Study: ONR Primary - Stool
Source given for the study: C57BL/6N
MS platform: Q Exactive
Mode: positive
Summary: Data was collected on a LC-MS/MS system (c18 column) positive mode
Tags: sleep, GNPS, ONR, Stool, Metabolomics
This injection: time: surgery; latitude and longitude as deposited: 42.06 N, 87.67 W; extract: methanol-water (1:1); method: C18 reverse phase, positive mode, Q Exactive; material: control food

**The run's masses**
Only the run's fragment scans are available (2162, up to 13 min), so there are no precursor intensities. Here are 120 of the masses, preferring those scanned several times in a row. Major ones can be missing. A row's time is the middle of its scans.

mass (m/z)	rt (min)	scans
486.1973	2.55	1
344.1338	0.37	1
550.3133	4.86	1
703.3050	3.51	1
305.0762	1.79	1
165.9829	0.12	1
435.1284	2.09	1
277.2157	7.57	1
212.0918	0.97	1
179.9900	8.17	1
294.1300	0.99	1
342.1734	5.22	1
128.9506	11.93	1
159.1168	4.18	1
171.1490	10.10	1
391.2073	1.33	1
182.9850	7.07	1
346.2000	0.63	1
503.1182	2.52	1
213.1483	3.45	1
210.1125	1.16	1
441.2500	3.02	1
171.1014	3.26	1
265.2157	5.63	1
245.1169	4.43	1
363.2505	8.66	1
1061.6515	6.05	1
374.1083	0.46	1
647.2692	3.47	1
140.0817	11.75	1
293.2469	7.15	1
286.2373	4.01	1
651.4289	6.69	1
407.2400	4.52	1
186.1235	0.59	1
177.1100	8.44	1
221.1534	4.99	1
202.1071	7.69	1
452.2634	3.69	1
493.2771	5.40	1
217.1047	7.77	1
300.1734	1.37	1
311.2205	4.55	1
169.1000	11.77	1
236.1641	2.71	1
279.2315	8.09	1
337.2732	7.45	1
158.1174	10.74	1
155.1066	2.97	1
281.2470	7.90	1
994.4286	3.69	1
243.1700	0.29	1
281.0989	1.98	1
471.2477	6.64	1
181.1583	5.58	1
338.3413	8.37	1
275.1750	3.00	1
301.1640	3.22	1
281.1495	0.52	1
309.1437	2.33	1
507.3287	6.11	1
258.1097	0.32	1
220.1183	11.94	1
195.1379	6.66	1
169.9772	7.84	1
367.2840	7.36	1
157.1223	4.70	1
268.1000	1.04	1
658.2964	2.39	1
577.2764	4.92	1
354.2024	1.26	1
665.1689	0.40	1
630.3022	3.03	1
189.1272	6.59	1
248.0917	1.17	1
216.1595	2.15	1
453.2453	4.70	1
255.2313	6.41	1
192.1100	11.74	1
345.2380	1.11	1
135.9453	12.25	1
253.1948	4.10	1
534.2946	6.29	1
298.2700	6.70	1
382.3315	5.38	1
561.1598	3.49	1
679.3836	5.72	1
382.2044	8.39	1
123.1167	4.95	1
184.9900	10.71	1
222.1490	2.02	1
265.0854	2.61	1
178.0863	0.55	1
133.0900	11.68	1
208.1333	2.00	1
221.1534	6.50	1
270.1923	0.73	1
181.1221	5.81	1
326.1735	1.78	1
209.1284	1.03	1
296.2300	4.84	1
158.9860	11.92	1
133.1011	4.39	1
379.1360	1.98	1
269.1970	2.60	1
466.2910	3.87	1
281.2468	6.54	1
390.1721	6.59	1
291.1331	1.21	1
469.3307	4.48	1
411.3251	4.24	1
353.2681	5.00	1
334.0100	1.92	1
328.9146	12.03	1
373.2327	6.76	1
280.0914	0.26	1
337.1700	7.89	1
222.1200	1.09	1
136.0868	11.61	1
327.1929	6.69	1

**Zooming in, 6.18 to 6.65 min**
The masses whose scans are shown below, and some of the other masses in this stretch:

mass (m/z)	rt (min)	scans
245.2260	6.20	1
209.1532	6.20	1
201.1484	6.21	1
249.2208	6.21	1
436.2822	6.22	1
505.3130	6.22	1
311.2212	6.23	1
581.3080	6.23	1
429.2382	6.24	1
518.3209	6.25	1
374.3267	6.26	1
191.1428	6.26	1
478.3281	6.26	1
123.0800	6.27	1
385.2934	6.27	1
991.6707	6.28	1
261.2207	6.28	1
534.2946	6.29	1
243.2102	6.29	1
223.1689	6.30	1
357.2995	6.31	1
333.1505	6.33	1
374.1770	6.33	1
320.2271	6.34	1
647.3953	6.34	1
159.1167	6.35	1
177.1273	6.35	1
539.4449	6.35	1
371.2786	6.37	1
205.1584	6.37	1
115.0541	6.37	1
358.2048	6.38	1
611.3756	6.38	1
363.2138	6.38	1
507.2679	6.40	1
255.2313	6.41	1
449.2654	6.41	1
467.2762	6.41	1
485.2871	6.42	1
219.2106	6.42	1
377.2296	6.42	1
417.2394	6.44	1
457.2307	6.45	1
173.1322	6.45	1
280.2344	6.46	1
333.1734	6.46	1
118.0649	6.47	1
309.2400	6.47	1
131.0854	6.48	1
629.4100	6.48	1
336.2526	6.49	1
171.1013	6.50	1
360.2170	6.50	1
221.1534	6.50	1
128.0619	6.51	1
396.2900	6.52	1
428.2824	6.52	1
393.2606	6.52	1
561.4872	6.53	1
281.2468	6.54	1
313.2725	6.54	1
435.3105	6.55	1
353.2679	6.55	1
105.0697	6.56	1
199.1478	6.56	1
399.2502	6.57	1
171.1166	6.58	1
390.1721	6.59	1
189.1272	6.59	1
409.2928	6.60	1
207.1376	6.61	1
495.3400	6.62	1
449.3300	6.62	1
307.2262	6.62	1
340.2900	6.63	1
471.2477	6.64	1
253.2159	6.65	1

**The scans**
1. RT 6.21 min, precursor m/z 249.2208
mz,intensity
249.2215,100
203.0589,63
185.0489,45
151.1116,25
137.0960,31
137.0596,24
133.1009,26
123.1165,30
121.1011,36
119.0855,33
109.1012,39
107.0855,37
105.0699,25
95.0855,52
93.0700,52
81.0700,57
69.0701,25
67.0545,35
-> The ion is C17H29O+.
Peaks: 249.2215 C17H29O+ (precursor); 151.1116 C10H15O+ (loss of C7H14); 137.0960 C9H13O+; 133.1009 C10H13+; 123.1165 C9H15+; 121.1011 C9H13+; 119.0855 C9H11+; 109.1012 C8H13+; 107.0855 C8H11+; 105.0699 C8H9+; 95.0855 C7H11+; 93.0700 C7H9+; 81.0700 C6H9+; 69.0701 C5H9+; 67.0545 C5H7+

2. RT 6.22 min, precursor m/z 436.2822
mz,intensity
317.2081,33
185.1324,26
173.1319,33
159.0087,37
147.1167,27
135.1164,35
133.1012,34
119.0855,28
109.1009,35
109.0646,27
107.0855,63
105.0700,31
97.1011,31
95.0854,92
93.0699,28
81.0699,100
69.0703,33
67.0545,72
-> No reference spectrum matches. Formula candidates: C21H43NO6P+ 0.57. The first would be C21H42NO6P as [M+H]+. Under C21H43NO6P+: peaks explained: 185.1324 C14H17+, 173.1319 C13H17+, 147.1167 C11H15+, 135.1164 C10H15+, 133.1012 C10H13+, 119.0855 C9H11+, 109.1009 C8H13+, 109.0646 C7H9O+, 107.0855 C8H11+, 105.0700 C8H9+, 97.1011 C7H13+, 95.0854 C7H11+, 93.0699 C7H9+, 81.0699 C6H9+, 69.0703 C5H9+, 67.0545 C5H7+.

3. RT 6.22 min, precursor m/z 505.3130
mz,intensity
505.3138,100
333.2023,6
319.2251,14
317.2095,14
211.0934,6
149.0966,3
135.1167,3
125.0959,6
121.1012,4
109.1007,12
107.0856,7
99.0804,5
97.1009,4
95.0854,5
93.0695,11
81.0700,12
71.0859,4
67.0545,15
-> C27H46NaO7+; most likely C27H46O7 as [M+Na]+. No structure assigned. This scan alone may not settle the call.
Peaks: 505.3138 C27H46NaO7+ (precursor); 333.2023 C18H30NaO4+; 319.2251 C18H32NaO3+; 317.2095 C18H30NaO3+; 211.0934 C9H16NaO4+; 149.0966 C10H13O+; 135.1167 C10H15+; 125.0959 C8H13O+; 121.1012 C9H13+; 109.1007 C8H13+; 107.0856 C8H11+; 99.0804 C6H11O+; 97.1009 C7H13+; 95.0854 C7H11+; 93.0695 C7H9+; 81.0700 C6H9+; 71.0859 C5H11+; 67.0545 C5H7+

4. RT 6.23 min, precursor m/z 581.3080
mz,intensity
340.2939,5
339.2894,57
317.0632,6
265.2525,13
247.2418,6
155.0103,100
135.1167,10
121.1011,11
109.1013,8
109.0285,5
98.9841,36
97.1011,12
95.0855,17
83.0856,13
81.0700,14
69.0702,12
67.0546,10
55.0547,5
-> A weak lead: LPI 18:1, C27H51O12P, [M+H-H2O]+.
Peaks: 339.2894 C21H39O3+; 317.0632 C9H18O10P+; 265.2525 C18H33O+; 247.2418 C18H31+; 155.0103 C3H8O5P+; 135.1167 C10H15+; 121.1011 C9H13+; 109.1013 C8H13+; 109.0285 C6H5O2+; 98.9841 H4O4P+; 97.1011 C7H13+; 95.0855 C7H11+; 83.0856 C6H11+; 81.0700 C6H9+; 69.0702 C5H9+; 67.0546 C5H7+; 55.0547 C4H7+

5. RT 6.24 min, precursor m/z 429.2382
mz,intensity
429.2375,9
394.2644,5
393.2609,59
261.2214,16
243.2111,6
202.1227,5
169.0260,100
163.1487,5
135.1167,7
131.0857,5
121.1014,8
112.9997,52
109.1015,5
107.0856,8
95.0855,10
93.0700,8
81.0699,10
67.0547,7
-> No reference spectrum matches. No formula scored well. Mass differences fit HCl to 393.2609. Fragments with one fitting formula: 135.1167 C10H15+, 121.1014 C9H13+, 107.0856 C8H11+, 95.0855 C7H11+, 93.0700 C7H9+, 81.0699 C6H9+, 67.0547 C5H7+.

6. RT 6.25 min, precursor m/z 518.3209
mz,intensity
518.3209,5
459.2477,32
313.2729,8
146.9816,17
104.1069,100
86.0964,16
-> Lipid LPC 16:0 (C24H50NO7P, [M+Na]+), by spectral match. The spectrum gives chain length, not branching or attachment site.
Peaks: 518.3209 C24H50NNaO7P+ (precursor); 459.2477 C21H41NaO7P+ (loss of C3H9N); 313.2729 C19H37O3+; 146.9816 C2H5NaO4P+; 104.1069 C5H14NO+; 86.0964 C5H12N+

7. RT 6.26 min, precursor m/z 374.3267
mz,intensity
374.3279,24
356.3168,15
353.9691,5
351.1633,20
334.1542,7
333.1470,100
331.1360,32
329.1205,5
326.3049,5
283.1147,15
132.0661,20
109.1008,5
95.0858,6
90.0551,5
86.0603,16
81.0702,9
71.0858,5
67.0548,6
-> The ion is C21H44NO4+. This scan alone may not settle the call. Some main peaks are unassigned, so the spectrum may be mixed.

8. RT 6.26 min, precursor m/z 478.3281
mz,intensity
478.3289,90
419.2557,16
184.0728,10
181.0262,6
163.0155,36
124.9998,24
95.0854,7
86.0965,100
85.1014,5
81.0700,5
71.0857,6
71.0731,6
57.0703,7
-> Probably LPC 16:0, C24H50NO7P, as [M+H-H2O]+.
Peaks: 478.3289 C24H49NO6P+ (precursor); 419.2557 C21H40O6P+ (loss of C3H9N); 184.0728 C5H15NO4P+; 181.0262 C5H10O5P+; 163.0155 C5H8O4P+; 124.9998 C2H6O4P+; 95.0854 C7H11+; 86.0965 C5H12N+; 85.1014 C6H13+; 81.0700 C6H9+; 71.0857 C5H11+; 57.0703 C4H9+

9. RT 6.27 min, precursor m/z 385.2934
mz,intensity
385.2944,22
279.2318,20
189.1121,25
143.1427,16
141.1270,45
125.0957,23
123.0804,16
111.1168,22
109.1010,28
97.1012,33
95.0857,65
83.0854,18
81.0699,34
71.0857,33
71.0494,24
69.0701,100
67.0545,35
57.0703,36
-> Ion formula probably C22H41O5+.
Peaks: 385.2944 C22H41O5+ (precursor); 279.2318 C18H31O2+; 189.1121 C9H17O4+; 143.1427 C9H19O+; 141.1270 C9H17O+; 125.0957 C8H13O+; 123.0804 C8H11O+; 111.1168 C8H15+; 109.1010 C8H13+; 97.1012 C7H13+; 95.0857 C7H11+; 83.0854 C6H11+; 81.0699 C6H9+; 71.0857 C5H11+; 71.0494 C4H7O+; 69.0701 C5H9+; 67.0545 C5H7+; 57.0703 C4H9+

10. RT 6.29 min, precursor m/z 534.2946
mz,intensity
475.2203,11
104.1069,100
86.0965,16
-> Appears at about the same time as scan 6, and together they fit one molecule, C24H50NO7P, as [M+Na]+ there and [M+K]+ here. Probably LPC 16:0, C24H50NO7P, as [M+K]+.
Peaks: 475.2203 C21H41KO7P+ (loss of C3H9N); 104.1069 C5H14NO+; 86.0965 C5H12N+

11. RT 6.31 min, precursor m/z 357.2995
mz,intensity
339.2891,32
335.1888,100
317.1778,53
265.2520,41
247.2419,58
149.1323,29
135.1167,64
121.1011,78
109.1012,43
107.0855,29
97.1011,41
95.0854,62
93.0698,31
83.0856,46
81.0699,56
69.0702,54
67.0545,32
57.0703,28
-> The ion is C21H41O4+.
Peaks: 339.2891 C21H39O3+ (loss of H2O); 265.2520 C18H33O+ (loss of C3H8O3); 247.2419 C18H31+; 149.1323 C11H17+; 135.1167 C10H15+; 121.1011 C9H13+; 109.1012 C8H13+; 107.0855 C8H11+; 97.1011 C7H13+; 95.0854 C7H11+; 93.0698 C7H9+; 83.0856 C6H11+; 81.0699 C6H9+; 69.0702 C5H9+; 67.0545 C5H7+; 57.0703 C4H9+

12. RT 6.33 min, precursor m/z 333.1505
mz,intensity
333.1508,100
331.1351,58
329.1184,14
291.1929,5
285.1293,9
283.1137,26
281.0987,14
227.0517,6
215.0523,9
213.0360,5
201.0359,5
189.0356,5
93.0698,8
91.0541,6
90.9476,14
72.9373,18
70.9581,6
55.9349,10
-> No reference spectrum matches. No formula scored well. Fragments with one fitting formula: 93.0698 C7H9+, 91.0541 C7H7+.

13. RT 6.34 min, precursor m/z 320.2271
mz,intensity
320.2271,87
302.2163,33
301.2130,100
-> C18H32NaO3+; most likely C18H32O3 as [M+Na]+. No structure assigned. The selected precursor is its M+1 isotope peak.

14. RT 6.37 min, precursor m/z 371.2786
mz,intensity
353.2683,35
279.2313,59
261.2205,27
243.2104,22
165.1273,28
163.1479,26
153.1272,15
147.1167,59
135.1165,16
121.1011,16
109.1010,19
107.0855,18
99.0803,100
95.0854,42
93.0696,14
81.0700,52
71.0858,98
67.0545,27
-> Probably MG 18:2;O, C21H38O5, as [M+H]+.
Peaks: 353.2683 C21H37O4+ (loss of H2O); 279.2313 C18H31O2+ (loss of C3H8O3); 261.2205 C18H29O+; 243.2104 C18H27+; 165.1273 C11H17O+; 163.1479 C12H19+; 153.1272 C10H17O+; 147.1167 C11H15+; 135.1165 C10H15+; 121.1011 C9H13+; 109.1010 C8H13+; 107.0855 C8H11+; 99.0803 C6H11O+; 95.0854 C7H11+; 93.0696 C7H9+; 81.0700 C6H9+; 71.0858 C5H11+; 67.0545 C5H7+

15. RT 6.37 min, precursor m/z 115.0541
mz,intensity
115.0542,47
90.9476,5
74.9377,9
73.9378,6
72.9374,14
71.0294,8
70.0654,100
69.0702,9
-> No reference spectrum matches. No formula scored well.

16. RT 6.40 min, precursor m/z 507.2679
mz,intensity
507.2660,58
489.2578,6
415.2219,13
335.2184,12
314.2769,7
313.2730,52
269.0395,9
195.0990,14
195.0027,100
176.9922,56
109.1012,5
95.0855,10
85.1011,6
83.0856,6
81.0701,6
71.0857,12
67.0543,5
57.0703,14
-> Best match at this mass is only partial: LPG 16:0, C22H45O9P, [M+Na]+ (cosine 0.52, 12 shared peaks). No formula scored well. Fragments with one fitting formula: 109.1012 C8H13+, 95.0855 C7H11+, 85.1011 C6H13+, 83.0856 C6H11+, 81.0701 C6H9+, 71.0857 C5H11+, 67.0543 C5H7+, 57.0703 C4H9+.

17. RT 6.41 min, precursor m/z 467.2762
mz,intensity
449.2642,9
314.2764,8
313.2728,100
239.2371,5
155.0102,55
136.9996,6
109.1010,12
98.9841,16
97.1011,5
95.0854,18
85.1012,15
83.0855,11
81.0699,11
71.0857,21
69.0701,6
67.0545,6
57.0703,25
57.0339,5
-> Ion formula probably C22H44O8P+.
Peaks: 449.2642 C22H42O7P+ (loss of H2O); 313.2728 C19H37O3+; 239.2371 C16H31O+; 155.0102 C3H8O5P+; 136.9996 C3H6O4P+; 109.1010 C8H13+; 98.9841 H4O4P+; 97.1011 C7H13+; 95.0854 C7H11+; 85.1012 C6H13+; 83.0855 C6H11+; 81.0699 C6H9+; 71.0857 C5H11+; 69.0701 C5H9+; 67.0545 C5H7+; 57.0703 C4H9+; 57.0339 C3H5O+

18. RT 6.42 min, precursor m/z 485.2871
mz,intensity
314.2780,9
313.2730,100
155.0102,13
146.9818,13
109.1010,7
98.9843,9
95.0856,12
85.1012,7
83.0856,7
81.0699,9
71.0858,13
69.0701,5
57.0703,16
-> A weak lead: LPG 16:0, C22H45O9P, [M+H]+.
Peaks: 313.2730 C19H37O3+; 155.0102 C3H8O5P+; 109.1010 C8H13+; 98.9843 H4O4P+; 95.0856 C7H11+; 85.1012 C6H13+; 83.0856 C6H11+; 81.0699 C6H9+; 71.0858 C5H11+; 69.0701 C5H9+; 57.0703 C4H9+

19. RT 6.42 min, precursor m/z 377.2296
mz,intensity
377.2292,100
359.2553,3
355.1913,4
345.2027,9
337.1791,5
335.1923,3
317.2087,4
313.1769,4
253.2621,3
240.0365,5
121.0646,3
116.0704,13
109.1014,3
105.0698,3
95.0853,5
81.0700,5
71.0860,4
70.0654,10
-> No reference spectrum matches. No formula scored well. Mass differences fit CH4O to 345.2027, C2H4O2 to 317.2087. Fragments with one fitting formula: 121.0646 C8H9O+, 116.0704 C5H10NO2+, 109.1014 C8H13+, 105.0698 C8H9+, 95.0853 C7H11+, 81.0700 C6H9+, 71.0860 C5H11+, 70.0654 C4H8N+. Possible markers: 70.0654 (proline immonium).

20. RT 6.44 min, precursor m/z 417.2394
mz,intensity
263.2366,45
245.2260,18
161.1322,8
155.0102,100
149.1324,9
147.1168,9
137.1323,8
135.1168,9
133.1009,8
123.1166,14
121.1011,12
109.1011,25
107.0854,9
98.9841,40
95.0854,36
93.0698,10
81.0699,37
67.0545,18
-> Ion formula probably C21H38O6P+.
Peaks: 263.2366 C18H31O+; 245.2260 C18H29+; 161.1322 C12H17+; 155.0102 C3H8O5P+; 149.1324 C11H17+; 147.1168 C11H15+; 137.1323 C10H17+; 135.1168 C10H15+; 133.1009 C10H13+; 123.1166 C9H15+; 121.1011 C9H13+; 109.1011 C8H13+; 107.0854 C8H11+; 98.9841 H4O4P+; 95.0854 C7H11+; 93.0698 C7H9+; 81.0699 C6H9+; 67.0545 C5H7+
Possible structures for C21H37O6P [M+H]+ (probability): CPA(18:2(9Z,12Z)/0:0), CCCCCC=CCC=CCCCCCCCC(=O)OCC1COP(=O)(O)O1 0.43; something else 0.57

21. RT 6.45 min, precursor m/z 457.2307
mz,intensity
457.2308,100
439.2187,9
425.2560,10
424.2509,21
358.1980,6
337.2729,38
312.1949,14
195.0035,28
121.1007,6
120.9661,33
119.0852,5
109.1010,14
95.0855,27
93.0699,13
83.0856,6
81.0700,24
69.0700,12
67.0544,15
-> The ion is C21H39NaO7P+.
Peaks: 457.2308 C21H39NaO7P+ (precursor); 195.0035 C3H9NaO6P+; 121.1007 C9H13+; 119.0852 C9H11+; 109.1010 C8H13+; 95.0855 C7H11+; 93.0699 C7H9+; 83.0856 C6H11+; 81.0700 C6H9+; 69.0700 C5H9+; 67.0544 C5H7+

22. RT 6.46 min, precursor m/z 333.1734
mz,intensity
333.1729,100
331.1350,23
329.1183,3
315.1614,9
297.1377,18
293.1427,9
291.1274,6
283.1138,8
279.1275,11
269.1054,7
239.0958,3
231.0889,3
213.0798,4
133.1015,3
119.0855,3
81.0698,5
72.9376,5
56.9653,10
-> Reads as metal adduct ion.

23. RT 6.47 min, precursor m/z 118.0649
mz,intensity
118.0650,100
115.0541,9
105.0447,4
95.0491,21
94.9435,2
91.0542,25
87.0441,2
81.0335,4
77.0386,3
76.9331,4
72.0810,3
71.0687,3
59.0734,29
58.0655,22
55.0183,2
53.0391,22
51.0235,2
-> The ion is C8H8N+.

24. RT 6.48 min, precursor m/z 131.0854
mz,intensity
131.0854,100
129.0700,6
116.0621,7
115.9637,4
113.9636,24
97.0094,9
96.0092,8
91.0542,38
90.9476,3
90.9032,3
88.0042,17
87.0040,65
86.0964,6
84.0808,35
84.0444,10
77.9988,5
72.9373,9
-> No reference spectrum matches. No formula scored well. Fragments with one fitting formula: 129.0700 C10H9+, 91.0542 C7H7+. Possible markers: 91.0542 (benzyl or tropylium).

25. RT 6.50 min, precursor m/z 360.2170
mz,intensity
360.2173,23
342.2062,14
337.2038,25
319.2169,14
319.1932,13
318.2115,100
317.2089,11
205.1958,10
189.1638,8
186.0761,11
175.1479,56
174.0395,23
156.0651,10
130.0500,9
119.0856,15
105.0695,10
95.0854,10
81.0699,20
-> Ion formula probably C21H30NO4+. This scan alone may not settle the call.

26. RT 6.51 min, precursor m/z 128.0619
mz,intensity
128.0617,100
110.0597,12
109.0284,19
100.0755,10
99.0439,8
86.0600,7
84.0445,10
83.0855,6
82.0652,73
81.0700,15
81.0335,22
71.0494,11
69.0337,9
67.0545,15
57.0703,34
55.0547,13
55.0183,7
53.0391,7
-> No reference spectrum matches. No formula scored well. Fragments with one fitting formula: 67.0545 C5H7+, 53.0391 C4H5+.

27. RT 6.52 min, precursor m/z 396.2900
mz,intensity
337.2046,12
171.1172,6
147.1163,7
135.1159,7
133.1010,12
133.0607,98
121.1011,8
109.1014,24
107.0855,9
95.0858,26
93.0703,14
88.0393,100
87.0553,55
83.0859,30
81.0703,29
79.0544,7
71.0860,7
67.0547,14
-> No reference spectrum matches. No formula scored well. Fragments with one fitting formula: 171.1172 C13H15+, 147.1163 C11H15+, 133.1010 C10H13+, 121.1011 C9H13+, 109.1014 C8H13+, 107.0855 C8H11+, 95.0858 C7H11+, 93.0703 C7H9+, 88.0393 C3H6NO2+, 87.0553 C3H7N2O+, 83.0859 C6H11+, 81.0703 C6H9+, 79.0544 C6H7+, 71.0860 C5H11+, 67.0547 C5H7+.

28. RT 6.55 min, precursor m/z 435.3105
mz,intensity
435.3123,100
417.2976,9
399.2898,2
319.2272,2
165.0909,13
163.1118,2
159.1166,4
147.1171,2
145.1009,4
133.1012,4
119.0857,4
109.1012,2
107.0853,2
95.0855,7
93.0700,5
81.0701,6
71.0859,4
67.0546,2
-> Ion formula probably C26H43O5+. This scan alone may not settle the call.
Peaks: 435.3123 C26H43O5+ (precursor); 399.2898 C26H39O3+ (loss of 2 H2O); 319.2272 C20H31O3+; 165.0909 C10H13O2+; 163.1118 C11H15O+; 159.1166 C12H15+; 147.1171 C11H15+; 145.1009 C11H13+; 133.1012 C10H13+; 119.0857 C9H11+; 109.1012 C8H13+; 107.0853 C8H11+; 95.0855 C7H11+; 93.0700 C7H9+; 81.0701 C6H9+; 71.0859 C5H11+; 67.0546 C5H7+

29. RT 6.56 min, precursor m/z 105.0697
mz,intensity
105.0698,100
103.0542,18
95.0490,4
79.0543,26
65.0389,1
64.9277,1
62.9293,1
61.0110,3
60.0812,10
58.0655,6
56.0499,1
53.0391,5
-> The ion is C8H9+.

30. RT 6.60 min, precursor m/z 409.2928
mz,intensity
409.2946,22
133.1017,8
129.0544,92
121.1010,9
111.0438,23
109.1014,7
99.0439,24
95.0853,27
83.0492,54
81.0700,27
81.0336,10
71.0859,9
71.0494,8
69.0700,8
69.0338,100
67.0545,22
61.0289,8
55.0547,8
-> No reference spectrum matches. Formula candidates: C24H41O5+ 0.53. The first would be C24H40O5 as [M+H]+. Under C24H41O5+: fragment formulas: 133.1017 C10H13+, 129.0544 C6H9O3+, 121.1010 C9H13+, 111.0438 C6H7O2+, 109.1014 C8H13+, 99.0439 C5H7O2+, 95.0853 C7H11+, 83.0492 C5H7O+, 81.0700 C6H9+, 81.0336 C5H5O+, 71.0859 C5H11+, 71.0494 C4H7O+, 69.0700 C5H9+, 69.0338 C4H5O+, 67.0545 C5H7+, 61.0289 C2H5O2+, 55.0547 C4H7+.

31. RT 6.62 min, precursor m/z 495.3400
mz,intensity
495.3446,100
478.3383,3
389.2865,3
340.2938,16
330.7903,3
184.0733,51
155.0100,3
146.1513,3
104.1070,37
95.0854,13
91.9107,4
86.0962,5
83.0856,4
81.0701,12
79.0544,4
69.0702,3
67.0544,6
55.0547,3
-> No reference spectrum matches. No formula scored well. Fragments with one fitting formula: 104.1070 C5H14NO+, 95.0854 C7H11+, 86.0962 C5H12N+, 83.0856 C6H11+, 81.0701 C6H9+, 79.0544 C6H7+, 69.0702 C5H9+, 67.0544 C5H7+, 55.0547 C4H7+. Possible markers: 104.1070 (choline).

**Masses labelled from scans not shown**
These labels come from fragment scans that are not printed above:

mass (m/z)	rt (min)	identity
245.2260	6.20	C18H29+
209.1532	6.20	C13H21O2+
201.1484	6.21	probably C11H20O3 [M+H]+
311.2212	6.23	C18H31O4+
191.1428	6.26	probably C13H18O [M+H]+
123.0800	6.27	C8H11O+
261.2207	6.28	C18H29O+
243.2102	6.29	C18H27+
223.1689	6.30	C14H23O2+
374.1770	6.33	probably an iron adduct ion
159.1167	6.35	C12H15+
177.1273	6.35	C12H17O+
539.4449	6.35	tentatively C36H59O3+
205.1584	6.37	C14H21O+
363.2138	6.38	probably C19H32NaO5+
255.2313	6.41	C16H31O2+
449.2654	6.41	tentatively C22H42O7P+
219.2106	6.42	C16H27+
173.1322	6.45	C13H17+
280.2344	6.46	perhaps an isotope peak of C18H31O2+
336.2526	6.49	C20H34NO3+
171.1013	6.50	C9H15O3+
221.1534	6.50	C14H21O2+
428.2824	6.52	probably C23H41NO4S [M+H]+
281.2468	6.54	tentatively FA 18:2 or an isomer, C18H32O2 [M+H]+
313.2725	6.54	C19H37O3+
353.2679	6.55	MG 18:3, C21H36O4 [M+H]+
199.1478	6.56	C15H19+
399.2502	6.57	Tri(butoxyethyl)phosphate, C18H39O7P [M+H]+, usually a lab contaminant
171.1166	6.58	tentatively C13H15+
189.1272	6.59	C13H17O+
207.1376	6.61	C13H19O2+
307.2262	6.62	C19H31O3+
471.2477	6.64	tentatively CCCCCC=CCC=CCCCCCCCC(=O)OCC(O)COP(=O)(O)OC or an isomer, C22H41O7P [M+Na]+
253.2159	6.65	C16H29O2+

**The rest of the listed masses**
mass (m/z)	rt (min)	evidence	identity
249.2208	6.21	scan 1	C17H29O+
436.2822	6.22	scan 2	not assigned
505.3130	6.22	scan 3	probably C27H46O7 [M+Na]+
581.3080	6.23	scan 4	tentatively LPI 18:1, C27H51O12P [M+H-H2O]+
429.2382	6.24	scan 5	not assigned
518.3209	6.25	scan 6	putatively LPC 16:0, C24H50NO7P [M+Na]+
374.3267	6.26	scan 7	probably C21H44NO4+ (the spectrum may be mixed)
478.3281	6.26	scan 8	likely LPC 16:0, C24H50NO7P [M+H-H2O]+
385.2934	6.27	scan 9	tentatively C22H41O5+
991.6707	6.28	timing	probably [2M+H]+ of the molecule that gives 518.3209 (putatively LPC 16:0)
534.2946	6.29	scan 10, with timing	probably [M+K]+ of the molecule that gives 518.3209 (putatively LPC 16:0)
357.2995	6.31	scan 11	C21H41O4+
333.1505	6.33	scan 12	not assigned
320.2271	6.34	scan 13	perhaps an isotope peak of C18H32NaO3+
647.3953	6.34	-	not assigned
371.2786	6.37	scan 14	likely MG 18:2;O, C21H38O5 [M+H]+
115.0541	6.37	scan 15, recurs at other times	not assigned (perhaps background, or a peak's tail)
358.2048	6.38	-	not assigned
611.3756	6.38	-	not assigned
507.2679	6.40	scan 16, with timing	probably [M+Na]+ of the molecule that gives 485.2871 (tentatively LPG 16:0)
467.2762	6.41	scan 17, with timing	probably [M+H-H2O]+ of the molecule that gives 485.2871 (tentatively LPG 16:0)
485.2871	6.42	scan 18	tentatively LPG 16:0, C22H45O9P [M+H]+
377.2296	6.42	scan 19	not assigned
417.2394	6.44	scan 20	tentatively C21H38O6P+
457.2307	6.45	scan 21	C21H39NaO7P+
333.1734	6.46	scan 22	probably a metal adduct ion
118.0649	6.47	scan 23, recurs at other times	probably C8H8N+ (perhaps background, or a peak's tail)
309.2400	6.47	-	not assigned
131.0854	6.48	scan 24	not assigned
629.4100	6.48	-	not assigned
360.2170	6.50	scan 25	tentatively C21H30NO4+
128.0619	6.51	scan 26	not assigned
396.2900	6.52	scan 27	not assigned
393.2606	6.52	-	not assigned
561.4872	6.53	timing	probably [2M+H]+ of the molecule that gives 281.2468 (tentatively FA 18:2 or an isomer)
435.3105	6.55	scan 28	tentatively C26H43O5+
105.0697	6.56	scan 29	probably C8H9+
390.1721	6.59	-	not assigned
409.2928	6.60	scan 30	not assigned
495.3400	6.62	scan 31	not assigned
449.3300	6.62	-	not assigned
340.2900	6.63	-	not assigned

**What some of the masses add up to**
- At 6.25 min, 3 masses probably come from one molecule, putatively LPC 16:0 (C24H50NO7P): 518.3209 [M+Na]+, 534.2946 [M+K]+ and 991.6707 [2M+H]+.
- At 6.42 min, 3 masses probably come from one molecule, tentatively LPG 16:0 (C22H45O9P): 485.2871 [M+H]+, 507.2679 [M+Na]+ and 467.2762 [M+H-H2O]+.
- At 6.54 min, 2 masses probably come from one molecule, tentatively FA 18:2 or an isomer (C18H32O2): 281.2468 [M+H]+ and 561.4872 [2M+H]+.